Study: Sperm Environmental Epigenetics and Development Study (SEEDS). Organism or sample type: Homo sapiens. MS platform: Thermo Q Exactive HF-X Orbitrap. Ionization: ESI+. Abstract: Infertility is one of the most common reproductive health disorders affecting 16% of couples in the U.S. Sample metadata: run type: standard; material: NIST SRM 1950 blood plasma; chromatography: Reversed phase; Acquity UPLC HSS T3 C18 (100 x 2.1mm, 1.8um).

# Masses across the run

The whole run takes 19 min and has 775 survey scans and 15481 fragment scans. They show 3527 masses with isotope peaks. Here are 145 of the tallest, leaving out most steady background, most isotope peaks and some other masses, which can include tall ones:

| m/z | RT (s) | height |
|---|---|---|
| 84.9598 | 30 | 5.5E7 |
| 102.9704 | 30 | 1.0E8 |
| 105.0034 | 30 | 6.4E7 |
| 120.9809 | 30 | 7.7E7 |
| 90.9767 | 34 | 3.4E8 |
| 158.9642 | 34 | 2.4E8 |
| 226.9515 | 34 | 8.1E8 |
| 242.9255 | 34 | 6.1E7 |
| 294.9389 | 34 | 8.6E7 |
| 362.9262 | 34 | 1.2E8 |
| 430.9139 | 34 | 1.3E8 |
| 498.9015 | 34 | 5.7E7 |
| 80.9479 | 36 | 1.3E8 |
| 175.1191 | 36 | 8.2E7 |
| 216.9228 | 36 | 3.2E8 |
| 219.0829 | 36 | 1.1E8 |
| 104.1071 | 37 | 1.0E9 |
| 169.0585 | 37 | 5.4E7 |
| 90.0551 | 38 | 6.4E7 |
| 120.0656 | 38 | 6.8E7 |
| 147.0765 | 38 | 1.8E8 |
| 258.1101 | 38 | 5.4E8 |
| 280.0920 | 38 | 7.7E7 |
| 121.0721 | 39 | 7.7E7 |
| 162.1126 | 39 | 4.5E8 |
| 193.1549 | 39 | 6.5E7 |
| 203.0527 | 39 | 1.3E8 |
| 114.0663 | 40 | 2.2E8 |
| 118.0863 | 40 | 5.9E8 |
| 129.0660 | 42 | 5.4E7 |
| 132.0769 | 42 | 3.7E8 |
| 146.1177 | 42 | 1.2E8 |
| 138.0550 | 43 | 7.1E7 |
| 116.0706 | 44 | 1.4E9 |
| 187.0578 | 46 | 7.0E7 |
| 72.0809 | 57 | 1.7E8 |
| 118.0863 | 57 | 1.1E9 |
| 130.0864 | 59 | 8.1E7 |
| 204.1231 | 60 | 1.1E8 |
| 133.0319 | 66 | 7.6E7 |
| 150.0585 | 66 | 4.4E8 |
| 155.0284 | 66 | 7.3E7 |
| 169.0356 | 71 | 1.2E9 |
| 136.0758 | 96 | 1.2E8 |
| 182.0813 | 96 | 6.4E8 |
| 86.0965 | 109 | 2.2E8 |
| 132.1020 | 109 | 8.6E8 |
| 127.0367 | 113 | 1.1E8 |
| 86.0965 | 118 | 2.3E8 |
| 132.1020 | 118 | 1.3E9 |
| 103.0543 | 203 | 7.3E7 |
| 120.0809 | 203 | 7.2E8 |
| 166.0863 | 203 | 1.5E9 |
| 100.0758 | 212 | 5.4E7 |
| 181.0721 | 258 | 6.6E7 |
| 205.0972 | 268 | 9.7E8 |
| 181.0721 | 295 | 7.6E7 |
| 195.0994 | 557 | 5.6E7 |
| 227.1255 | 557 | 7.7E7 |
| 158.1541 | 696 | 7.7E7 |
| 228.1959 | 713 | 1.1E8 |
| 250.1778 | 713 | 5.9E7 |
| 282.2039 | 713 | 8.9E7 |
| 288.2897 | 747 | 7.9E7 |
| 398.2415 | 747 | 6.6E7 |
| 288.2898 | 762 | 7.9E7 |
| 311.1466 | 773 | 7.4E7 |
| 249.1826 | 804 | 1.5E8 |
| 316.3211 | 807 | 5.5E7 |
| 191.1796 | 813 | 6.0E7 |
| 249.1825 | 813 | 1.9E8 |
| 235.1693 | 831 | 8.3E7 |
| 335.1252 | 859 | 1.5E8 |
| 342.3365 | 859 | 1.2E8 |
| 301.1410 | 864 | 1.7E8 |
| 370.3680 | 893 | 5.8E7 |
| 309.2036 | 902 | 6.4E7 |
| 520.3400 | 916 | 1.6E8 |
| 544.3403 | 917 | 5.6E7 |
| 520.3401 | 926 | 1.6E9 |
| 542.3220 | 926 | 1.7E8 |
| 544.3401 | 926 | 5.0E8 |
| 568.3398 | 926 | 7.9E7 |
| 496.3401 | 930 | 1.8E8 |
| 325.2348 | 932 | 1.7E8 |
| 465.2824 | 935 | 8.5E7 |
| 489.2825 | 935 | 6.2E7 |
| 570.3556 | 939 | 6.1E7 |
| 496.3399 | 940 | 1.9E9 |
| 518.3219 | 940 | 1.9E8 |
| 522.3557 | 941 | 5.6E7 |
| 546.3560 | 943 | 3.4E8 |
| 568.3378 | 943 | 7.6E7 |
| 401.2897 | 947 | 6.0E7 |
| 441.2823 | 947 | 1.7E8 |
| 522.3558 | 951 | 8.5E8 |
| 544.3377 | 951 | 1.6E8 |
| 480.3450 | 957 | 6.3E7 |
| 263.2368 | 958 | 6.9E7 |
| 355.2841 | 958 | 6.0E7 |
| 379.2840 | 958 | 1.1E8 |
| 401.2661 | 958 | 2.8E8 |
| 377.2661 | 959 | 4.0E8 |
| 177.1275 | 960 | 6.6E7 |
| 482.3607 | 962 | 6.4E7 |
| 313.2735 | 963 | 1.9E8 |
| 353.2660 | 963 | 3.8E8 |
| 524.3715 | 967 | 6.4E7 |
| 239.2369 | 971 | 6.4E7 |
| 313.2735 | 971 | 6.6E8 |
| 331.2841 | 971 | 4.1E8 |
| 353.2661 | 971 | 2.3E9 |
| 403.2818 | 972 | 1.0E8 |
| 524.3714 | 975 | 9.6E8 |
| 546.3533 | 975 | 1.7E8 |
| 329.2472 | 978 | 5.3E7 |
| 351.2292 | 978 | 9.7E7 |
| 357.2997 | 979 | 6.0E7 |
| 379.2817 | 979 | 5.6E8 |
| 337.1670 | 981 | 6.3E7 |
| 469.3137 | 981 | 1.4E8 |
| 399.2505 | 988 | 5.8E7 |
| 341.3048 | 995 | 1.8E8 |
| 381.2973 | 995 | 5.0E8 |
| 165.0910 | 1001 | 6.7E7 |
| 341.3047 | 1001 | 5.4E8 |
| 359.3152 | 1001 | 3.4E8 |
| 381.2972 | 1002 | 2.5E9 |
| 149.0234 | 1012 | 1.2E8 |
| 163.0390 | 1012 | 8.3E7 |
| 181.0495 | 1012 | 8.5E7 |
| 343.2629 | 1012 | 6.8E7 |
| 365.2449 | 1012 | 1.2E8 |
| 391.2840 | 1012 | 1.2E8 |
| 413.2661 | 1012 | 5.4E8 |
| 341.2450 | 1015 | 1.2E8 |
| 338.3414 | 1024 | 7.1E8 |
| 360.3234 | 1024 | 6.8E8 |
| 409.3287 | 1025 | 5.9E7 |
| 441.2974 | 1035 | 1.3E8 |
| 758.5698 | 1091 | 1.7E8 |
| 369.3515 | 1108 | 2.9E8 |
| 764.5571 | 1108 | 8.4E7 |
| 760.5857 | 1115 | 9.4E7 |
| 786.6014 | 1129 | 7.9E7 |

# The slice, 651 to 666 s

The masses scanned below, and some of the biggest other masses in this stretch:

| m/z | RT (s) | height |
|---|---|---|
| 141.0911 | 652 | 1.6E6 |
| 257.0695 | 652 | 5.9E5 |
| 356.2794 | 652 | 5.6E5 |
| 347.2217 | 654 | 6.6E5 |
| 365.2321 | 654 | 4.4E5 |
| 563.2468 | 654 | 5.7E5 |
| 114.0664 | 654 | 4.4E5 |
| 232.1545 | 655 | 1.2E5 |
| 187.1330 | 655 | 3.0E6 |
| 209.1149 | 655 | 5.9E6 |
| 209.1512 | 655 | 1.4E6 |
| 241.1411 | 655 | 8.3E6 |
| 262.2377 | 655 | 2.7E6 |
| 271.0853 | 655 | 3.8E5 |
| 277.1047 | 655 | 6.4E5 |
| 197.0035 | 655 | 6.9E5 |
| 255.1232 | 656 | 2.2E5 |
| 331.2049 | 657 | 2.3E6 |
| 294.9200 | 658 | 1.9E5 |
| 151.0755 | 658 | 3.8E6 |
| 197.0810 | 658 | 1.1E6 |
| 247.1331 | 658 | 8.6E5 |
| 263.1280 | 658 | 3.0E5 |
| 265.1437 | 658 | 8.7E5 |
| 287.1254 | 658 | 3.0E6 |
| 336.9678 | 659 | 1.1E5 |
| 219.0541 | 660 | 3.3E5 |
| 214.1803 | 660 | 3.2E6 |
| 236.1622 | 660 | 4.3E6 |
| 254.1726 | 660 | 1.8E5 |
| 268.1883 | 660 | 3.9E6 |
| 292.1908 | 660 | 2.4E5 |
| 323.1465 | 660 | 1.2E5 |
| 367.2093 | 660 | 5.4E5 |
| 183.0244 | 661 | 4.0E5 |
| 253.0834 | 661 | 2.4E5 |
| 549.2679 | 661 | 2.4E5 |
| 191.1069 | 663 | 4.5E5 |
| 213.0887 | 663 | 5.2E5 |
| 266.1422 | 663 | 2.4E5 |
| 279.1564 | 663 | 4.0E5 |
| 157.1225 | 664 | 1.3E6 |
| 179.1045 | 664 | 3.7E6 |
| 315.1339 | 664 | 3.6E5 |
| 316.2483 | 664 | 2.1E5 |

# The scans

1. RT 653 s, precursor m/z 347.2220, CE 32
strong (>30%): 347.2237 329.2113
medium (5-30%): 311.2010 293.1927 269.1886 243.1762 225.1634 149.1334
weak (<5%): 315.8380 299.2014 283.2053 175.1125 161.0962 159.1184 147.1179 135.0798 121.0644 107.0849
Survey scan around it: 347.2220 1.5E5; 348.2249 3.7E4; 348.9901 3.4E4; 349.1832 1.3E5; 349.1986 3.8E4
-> The ion is C21H31O4+. Class: Steroids and steroid derivatives.
Chance of each structure:
Tetrahydrocortisone, CC12CCC(O)CC1CCC1C2C(=O)CC2(C)C1CCC2(O)C(=O)CO as [M+H-H2O]+ 0.19
CC12CCCC=C1CCC1C2C(=O)CC2(C)C1CCC2(O)C(=O)CO as [M+H]+ 0.09
21-hydroxy-5beta-pregnane-3,11,20-trione, CC12CC(=O)C3C(CCC4CC(=O)CCC43C)C1CCC2C(=O)CO as [M+H]+ 0.06
other 0.66
Peak assignments:
347.2237 C21H31O4+ (precursor)
329.2113 C21H29O3+
311.2010 C21H27O2+
299.2014 C20H27O2+
283.2053 C20H27O+
225.1634 C17H21+
175.1125 C12H15O+
161.0962 C11H13O+
149.1334 C11H17+
147.1179 C11H15+
135.0798 C9H11O+
121.0644 C8H9O+
107.0849 C8H11+

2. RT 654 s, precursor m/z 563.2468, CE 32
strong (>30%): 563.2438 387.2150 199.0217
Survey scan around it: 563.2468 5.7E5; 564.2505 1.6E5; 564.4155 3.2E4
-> Likely formula C27H40O11 ([M+Na]+, ion C27H40NaO11+).
Chance of each structure for C27H40O11 [M+Na]+:
Tetrahydroaldosterone-3-glucuronide, CC12CCC(OC3OC(C(=O)O)C(O)C(O)C3O)CC1CCC1C2C2CC3(C(O)O2)C(C(=O)CO)CCC13 0.16
CC12CCC(O)CC1CCC1C2C(=O)CC2(C)C1CCC2(O)C(=O)COC1OC(C(=O)O)C(O)C(O)C1O 0.12
other 0.72
Peak assignments:
563.2438 C27H40NaO11+ (precursor)
387.2150 C21H32NaO5+
199.0217 C6H8NaO6+

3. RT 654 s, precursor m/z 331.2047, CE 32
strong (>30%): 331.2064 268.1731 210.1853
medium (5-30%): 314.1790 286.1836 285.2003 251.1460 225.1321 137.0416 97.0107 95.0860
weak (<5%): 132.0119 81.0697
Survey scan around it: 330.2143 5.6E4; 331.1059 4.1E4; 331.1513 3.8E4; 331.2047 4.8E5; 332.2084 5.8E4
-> The ion is C16H31N2O3S+. Class: Carboxylic acids and derivatives.
Peak assignments:
331.2064 C16H31N2O3S+ (precursor)
314.1790 C16H28NO3S+
286.1836 C15H28NO2S+
285.2003 C15H29N2OS+
268.1731 C15H26NOS+
251.1460 C15H23OS+
210.1853 C13H24NO+
137.0416 C8H9S+
132.0119 C4H6NO2S+
97.0107 C5H5S+
95.0860 C7H11+
81.0697 C6H9+

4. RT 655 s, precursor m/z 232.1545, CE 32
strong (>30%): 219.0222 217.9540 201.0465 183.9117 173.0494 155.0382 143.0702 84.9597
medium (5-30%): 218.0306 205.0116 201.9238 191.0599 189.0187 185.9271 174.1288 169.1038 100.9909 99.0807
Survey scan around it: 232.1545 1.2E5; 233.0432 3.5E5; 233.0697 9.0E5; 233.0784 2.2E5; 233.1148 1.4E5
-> Fragments with one fitting formula: 143.0702 C7H11O3+, 99.0807 C6H11O+.

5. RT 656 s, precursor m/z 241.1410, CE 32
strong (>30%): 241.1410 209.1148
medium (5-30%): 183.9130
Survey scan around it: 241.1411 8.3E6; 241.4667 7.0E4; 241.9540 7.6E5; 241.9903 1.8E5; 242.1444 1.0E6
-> Tentative composition C11H22NaO4+. This scan alone may not settle the call.
Peak assignments:
241.1410 C11H22NaO4+ (precursor)
209.1148 C10H18NaO3+

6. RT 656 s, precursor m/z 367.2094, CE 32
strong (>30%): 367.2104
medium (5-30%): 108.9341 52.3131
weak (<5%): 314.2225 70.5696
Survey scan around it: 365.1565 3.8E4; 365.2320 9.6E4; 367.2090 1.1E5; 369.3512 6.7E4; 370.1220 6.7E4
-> Tentative composition C18H32NaO6+. This scan alone may not settle the call.

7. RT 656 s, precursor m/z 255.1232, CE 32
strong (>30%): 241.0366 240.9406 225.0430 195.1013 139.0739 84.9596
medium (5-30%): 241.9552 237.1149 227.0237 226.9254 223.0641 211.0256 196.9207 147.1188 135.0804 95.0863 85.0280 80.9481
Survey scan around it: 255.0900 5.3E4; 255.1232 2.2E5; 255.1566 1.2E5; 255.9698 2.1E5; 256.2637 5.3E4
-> Tentative composition C13H19O5+. This spectrum alone may not be enough to confirm it. The spectrum may be mixed.

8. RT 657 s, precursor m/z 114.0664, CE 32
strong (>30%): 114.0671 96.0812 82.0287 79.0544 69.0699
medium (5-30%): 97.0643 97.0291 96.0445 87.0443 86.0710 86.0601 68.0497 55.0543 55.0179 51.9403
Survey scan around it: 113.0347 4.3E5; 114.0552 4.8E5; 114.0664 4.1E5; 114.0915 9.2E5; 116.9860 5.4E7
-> Tentative composition C4H8N3O+. The spectrum may be mixed.

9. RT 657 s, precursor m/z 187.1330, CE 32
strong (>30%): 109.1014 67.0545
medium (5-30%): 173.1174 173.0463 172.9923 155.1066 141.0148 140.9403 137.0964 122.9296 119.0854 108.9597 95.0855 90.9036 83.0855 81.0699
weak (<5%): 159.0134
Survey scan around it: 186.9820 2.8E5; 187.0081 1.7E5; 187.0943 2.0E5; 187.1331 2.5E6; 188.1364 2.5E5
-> Likely formula C10H18O3 ([M+H]+, ion C10H19O3+).
Chance of each structure for C10H18O3 [M+H]+:
Methyl 9-oxononanoate, COC(=O)CCCCCCCC=O 0.18
methyl 8-oxononanoate, COC(=O)CCCCCCC(C)=O 0.07
other 0.75
Peak assignments:
173.1174 C9H17O3+
155.1066 C9H15O2+
137.0964 C9H13O+
119.0854 C9H11+
109.1014 C8H13+
95.0855 C7H11+
83.0855 C6H11+
81.0699 C6H9+
67.0545 C5H7+

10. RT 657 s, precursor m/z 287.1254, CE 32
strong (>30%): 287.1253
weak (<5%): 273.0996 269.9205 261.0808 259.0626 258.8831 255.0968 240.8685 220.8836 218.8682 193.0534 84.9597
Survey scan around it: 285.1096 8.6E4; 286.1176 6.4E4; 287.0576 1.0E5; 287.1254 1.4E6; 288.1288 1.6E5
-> The ion is C15H20NaO4+. This ion alone may not settle the call.

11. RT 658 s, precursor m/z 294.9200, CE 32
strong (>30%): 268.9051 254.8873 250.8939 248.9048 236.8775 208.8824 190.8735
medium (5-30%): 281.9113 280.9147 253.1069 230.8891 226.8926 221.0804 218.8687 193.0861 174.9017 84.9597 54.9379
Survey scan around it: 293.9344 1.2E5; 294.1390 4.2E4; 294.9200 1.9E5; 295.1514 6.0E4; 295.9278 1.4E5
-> Reads as inorganic or metal-containing ion.

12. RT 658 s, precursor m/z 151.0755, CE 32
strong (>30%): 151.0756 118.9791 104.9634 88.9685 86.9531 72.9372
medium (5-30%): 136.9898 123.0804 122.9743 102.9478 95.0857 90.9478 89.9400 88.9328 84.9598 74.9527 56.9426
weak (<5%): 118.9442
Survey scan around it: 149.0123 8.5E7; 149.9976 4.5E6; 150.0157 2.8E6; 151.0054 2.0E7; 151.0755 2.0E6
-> Tentative composition C9H11O2+. Possibly formed in the source. Some main peaks are unassigned, so the spectrum may be mixed. The spectrum may be mixed.

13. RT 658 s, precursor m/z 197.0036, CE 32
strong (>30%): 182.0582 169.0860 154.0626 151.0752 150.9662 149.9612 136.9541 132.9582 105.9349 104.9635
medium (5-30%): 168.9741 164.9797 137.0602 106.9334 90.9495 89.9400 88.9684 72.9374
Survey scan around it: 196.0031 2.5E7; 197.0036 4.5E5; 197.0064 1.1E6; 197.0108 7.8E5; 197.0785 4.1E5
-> Reads as inorganic or metal-containing ion. The spectrum may be mixed.

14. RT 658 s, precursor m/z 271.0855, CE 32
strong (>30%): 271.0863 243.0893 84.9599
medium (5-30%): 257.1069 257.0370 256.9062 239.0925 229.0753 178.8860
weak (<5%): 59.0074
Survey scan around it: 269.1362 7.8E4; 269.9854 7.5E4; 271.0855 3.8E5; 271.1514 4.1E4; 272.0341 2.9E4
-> Likely calcium adduct ion: CaC11H19O5+.

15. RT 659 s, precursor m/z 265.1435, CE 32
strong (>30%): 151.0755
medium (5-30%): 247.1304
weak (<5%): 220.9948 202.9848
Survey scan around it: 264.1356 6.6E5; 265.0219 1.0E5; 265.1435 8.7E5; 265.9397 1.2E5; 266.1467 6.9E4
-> Tentatively Gamma-CEHC, Cc1c(O)cc2c(c1C)OC(C)(CCC(=O)O)CC2 (C15H20O4, [M+H]+). Class: Benzopyrans.
Chance of each structure for C15H20O4 [M+H]+:
Gamma-CEHC, Cc1c(O)cc2c(c1C)OC(C)(CCC(=O)O)CC2 0.50
Cc1cc(O)c(C)c2c1OC(C)(CCC(=O)O)CC2 0.19
Cc1cc2c(c(C)c1O)CC(CC(=O)O)C(C)(C)O2 0.14
Cc1cc2c(c(C)c1O)CCC(C)(CCC(=O)O)O2 0.05
other 0.12
Peak assignments:
151.0755 C9H11O2+

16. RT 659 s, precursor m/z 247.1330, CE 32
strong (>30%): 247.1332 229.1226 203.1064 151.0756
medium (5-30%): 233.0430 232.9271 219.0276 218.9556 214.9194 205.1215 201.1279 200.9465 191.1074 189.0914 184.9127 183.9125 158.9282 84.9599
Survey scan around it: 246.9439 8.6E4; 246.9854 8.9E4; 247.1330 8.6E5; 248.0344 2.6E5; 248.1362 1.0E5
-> Tentatively Gamma-CEHC, Cc1c(O)cc2c(c1C)OC(C)(CCC(=O)O)CC2 or a related isomer (C15H20O4, [M+H-H2O]+).
Chance of each structure for C15H20O4 [M+H-H2O]+:
Gamma-CEHC, Cc1c(O)cc2c(c1C)OC(C)(CCC(=O)O)CC2 0.23
Cc1cc(O)c(C)c2c1OC(C)(CCC(=O)O)CC2 0.06
other 0.71
Peak assignments:
247.1332 C15H19O3+ (precursor)
229.1226 C15H17O2+
203.1064 C13H15O2+
201.1279 C14H17O+
191.1074 C12H15O2+
189.0914 C12H13O2+
151.0756 C9H11O2+

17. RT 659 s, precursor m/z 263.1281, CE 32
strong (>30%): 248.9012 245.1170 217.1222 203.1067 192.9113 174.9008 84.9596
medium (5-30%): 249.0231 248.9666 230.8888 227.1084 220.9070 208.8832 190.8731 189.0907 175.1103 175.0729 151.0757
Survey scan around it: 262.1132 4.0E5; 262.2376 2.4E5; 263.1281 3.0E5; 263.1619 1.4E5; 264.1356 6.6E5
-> Losses from the precursor: H2O to 245.1170, CH2O2 to 217.1222, C2H4O2 to 203.1067. Fragments with one fitting formula: 151.0757 C9H11O2+.

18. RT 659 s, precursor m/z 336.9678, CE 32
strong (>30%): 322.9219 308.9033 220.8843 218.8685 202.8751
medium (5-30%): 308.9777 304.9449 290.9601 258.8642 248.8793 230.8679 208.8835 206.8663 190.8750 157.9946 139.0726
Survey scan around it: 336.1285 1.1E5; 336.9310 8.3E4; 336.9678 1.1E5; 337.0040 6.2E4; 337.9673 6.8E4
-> Reads as inorganic or metal-containing ion. The spectrum may be mixed.

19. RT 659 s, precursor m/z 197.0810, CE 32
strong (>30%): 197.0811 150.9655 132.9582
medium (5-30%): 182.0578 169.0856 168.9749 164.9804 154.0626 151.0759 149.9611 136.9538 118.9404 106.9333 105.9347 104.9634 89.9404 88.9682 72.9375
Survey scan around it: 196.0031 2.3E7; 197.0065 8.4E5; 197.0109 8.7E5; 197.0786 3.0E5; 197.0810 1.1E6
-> Likely formula C10H12O4 ([M+H]+, ion C10H13O4+). The spectrum may be mixed.

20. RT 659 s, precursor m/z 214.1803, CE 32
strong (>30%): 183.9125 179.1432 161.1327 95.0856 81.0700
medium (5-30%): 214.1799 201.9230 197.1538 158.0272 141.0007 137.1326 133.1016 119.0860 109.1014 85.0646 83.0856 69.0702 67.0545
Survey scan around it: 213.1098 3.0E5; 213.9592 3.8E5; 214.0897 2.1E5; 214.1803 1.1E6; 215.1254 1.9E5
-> The ion is C12H24NO2+.
Peak assignments:
214.1799 C12H24NO2+ (precursor)
197.1538 C12H21O2+
179.1432 C12H19O+
161.1327 C12H17+
137.1326 C10H17+
133.1016 C10H13+
119.0860 C9H11+
109.1014 C8H13+
95.0856 C7H11+
85.0646 C5H9O+
83.0856 C6H11+
81.0700 C6H9+
69.0702 C5H9+
67.0545 C5H7+

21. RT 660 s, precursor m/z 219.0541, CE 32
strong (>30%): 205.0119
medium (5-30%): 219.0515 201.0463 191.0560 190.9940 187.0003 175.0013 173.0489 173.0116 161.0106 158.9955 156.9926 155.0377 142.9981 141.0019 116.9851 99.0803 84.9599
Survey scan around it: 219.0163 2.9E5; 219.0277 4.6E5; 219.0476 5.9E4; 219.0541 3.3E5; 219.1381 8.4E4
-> Fragments with one fitting formula: 99.0803 C6H11O+. The spectrum may be mixed.

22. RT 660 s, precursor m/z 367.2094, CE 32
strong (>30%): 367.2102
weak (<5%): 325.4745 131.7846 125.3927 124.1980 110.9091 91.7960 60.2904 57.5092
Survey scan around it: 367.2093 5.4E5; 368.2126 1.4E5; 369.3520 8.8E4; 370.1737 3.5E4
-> Tentative composition C18H32NaO6+. This scan alone may not settle the call.

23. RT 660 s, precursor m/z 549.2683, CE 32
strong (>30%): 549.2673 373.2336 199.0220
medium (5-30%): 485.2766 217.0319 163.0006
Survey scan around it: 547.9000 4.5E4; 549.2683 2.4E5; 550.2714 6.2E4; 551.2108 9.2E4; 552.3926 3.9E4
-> Likely formula C27H42O10 ([M+Na]+, ion C27H42NaO10+). Class: Steroids and steroid derivatives.
Peak assignments:
549.2673 C27H42NaO10+ (precursor)
485.2766 C25H41O9+
217.0319 C6H10NaO7+
199.0220 C6H8NaO6+
163.0006 C6H4NaO4+

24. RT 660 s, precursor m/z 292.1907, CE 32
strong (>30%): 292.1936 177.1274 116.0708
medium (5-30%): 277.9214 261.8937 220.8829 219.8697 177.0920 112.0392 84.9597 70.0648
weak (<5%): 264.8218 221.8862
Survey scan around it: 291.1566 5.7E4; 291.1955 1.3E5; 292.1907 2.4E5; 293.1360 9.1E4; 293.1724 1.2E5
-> Tentative composition C17H26NO3+.
Peak assignments:
292.1936 C17H26NO3+ (precursor)
177.1274 C12H17O+
177.0920 C11H13O2+
116.0708 C5H10NO2+
112.0392 C5H6NO2+
70.0648 C4H8N+

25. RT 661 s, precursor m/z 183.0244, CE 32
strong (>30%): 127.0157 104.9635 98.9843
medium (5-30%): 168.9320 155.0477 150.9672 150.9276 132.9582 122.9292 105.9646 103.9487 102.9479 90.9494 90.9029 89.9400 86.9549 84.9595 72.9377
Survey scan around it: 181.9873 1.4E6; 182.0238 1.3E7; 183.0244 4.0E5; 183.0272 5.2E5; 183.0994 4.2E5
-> Reads as inorganic or metal-containing ion. The spectrum may be mixed.

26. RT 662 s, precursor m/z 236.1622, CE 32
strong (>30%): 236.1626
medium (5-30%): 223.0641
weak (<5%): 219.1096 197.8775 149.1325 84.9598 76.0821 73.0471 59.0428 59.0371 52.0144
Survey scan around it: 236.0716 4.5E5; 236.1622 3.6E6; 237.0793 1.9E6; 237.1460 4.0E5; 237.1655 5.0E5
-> Reads as siloxane background ion.

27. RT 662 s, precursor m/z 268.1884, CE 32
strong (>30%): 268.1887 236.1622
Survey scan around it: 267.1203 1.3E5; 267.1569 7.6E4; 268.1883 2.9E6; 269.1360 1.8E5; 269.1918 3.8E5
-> Tentative composition C13H27NNaO3+.
Peak assignments:
268.1887 C13H27NNaO3+ (precursor)
236.1622 C12H23NNaO2+

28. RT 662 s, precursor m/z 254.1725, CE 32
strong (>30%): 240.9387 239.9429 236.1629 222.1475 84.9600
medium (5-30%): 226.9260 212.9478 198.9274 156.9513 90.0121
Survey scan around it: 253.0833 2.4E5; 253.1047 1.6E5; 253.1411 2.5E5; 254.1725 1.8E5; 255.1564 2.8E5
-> Losses from the precursor: H2O to 236.1629, CH4O to 222.1475.

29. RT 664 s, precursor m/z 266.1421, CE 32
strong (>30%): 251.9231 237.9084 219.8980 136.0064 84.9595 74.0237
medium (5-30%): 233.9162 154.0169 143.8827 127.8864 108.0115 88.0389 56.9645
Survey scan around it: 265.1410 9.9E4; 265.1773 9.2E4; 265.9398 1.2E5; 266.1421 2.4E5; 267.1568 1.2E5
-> Fragments with one fitting formula: 88.0389 C3H6NO2+, 74.0237 C2H4NO2+.

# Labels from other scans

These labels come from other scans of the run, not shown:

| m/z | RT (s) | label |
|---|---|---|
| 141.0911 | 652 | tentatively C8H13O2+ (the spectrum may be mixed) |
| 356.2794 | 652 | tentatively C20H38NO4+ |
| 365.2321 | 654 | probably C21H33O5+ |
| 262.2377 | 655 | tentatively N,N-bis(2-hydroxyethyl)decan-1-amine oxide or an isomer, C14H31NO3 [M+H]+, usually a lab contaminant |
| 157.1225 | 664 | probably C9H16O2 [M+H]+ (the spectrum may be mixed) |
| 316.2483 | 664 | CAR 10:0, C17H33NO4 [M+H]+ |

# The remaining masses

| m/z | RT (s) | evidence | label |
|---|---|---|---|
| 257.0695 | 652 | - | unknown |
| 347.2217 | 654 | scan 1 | C21H31O4+ |
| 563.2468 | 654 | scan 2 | probably C27H40O11 [M+Na]+ |
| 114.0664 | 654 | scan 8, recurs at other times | tentatively C4H8N3O+ (the spectrum may be mixed) (perhaps background, or a peak's tail) |
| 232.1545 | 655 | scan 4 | unknown |
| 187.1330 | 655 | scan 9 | probably C10H18O3 [M+H]+ |
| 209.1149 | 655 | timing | probably [M+Na]+ of the molecule that gives 187.1330 (C10H18O3) |
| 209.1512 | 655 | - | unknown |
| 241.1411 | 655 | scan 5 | tentatively C11H22NaO4+ |
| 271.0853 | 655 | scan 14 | probably a calcium adduct ion |
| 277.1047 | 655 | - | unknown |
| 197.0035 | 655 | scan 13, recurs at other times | probably an inorganic or metal-containing ion (perhaps background, or a peak's tail) |
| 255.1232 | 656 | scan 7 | tentatively C13H19O5+ (the spectrum may be mixed) |
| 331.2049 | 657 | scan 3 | C16H31N2O3S+ |
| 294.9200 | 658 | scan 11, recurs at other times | probably an inorganic or metal-containing ion (perhaps background, or a peak's tail) |
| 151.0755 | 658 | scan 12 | tentatively C9H11O2+ (the spectrum may be mixed) |
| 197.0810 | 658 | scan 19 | probably C10H12O4 [M+H]+ (the spectrum may be mixed) |
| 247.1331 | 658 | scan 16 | tentatively Gamma-CEHC or an isomer, C15H20O4 [M+H-H2O]+ |
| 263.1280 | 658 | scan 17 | unknown |
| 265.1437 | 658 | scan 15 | tentatively Gamma-CEHC, C15H20O4 [M+H]+ |
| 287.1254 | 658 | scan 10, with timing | probably [M+Na]+ of the molecule that gives 265.1437 (tentatively Gamma-CEHC) |
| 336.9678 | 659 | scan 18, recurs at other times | probably an inorganic or metal-containing ion (perhaps background, or a peak's tail) |
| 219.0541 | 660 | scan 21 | unknown |
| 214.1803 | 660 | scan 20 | C12H24NO2+ |
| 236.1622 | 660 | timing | probably an in-source fragment of the molecule that gives 268.1883 (tentatively C13H27NNaO3+) |
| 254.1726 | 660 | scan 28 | unknown |
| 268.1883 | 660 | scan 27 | tentatively C13H27NNaO3+ |
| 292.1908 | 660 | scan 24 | tentatively C17H26NO3+ |
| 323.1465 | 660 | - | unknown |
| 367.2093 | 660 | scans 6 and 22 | tentatively C18H32NaO6+ |
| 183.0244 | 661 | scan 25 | probably an inorganic or metal-containing ion |
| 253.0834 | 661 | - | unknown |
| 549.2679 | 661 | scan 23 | probably C27H42O10 [M+Na]+ |
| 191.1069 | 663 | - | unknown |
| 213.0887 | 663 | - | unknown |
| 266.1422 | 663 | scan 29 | unknown |
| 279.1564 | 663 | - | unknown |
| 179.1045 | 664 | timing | probably [M+Na]+ of the molecule that gives 157.1225 (C9H16O2) |
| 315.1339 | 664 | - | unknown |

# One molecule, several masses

- At 655 s, 2 masses probably come from one molecule, C10H18O3: 187.1330 [M+H]+ and 209.1149 [M+Na]+.
- At 658 s, 2 masses probably come from one molecule, tentatively Gamma-CEHC (C15H20O4): 265.1437 [M+H]+ and 287.1254 [M+Na]+.
- At 664 s, 2 masses probably come from one molecule, C9H16O2: 157.1225 [M+H]+ and 179.1045 [M+Na]+.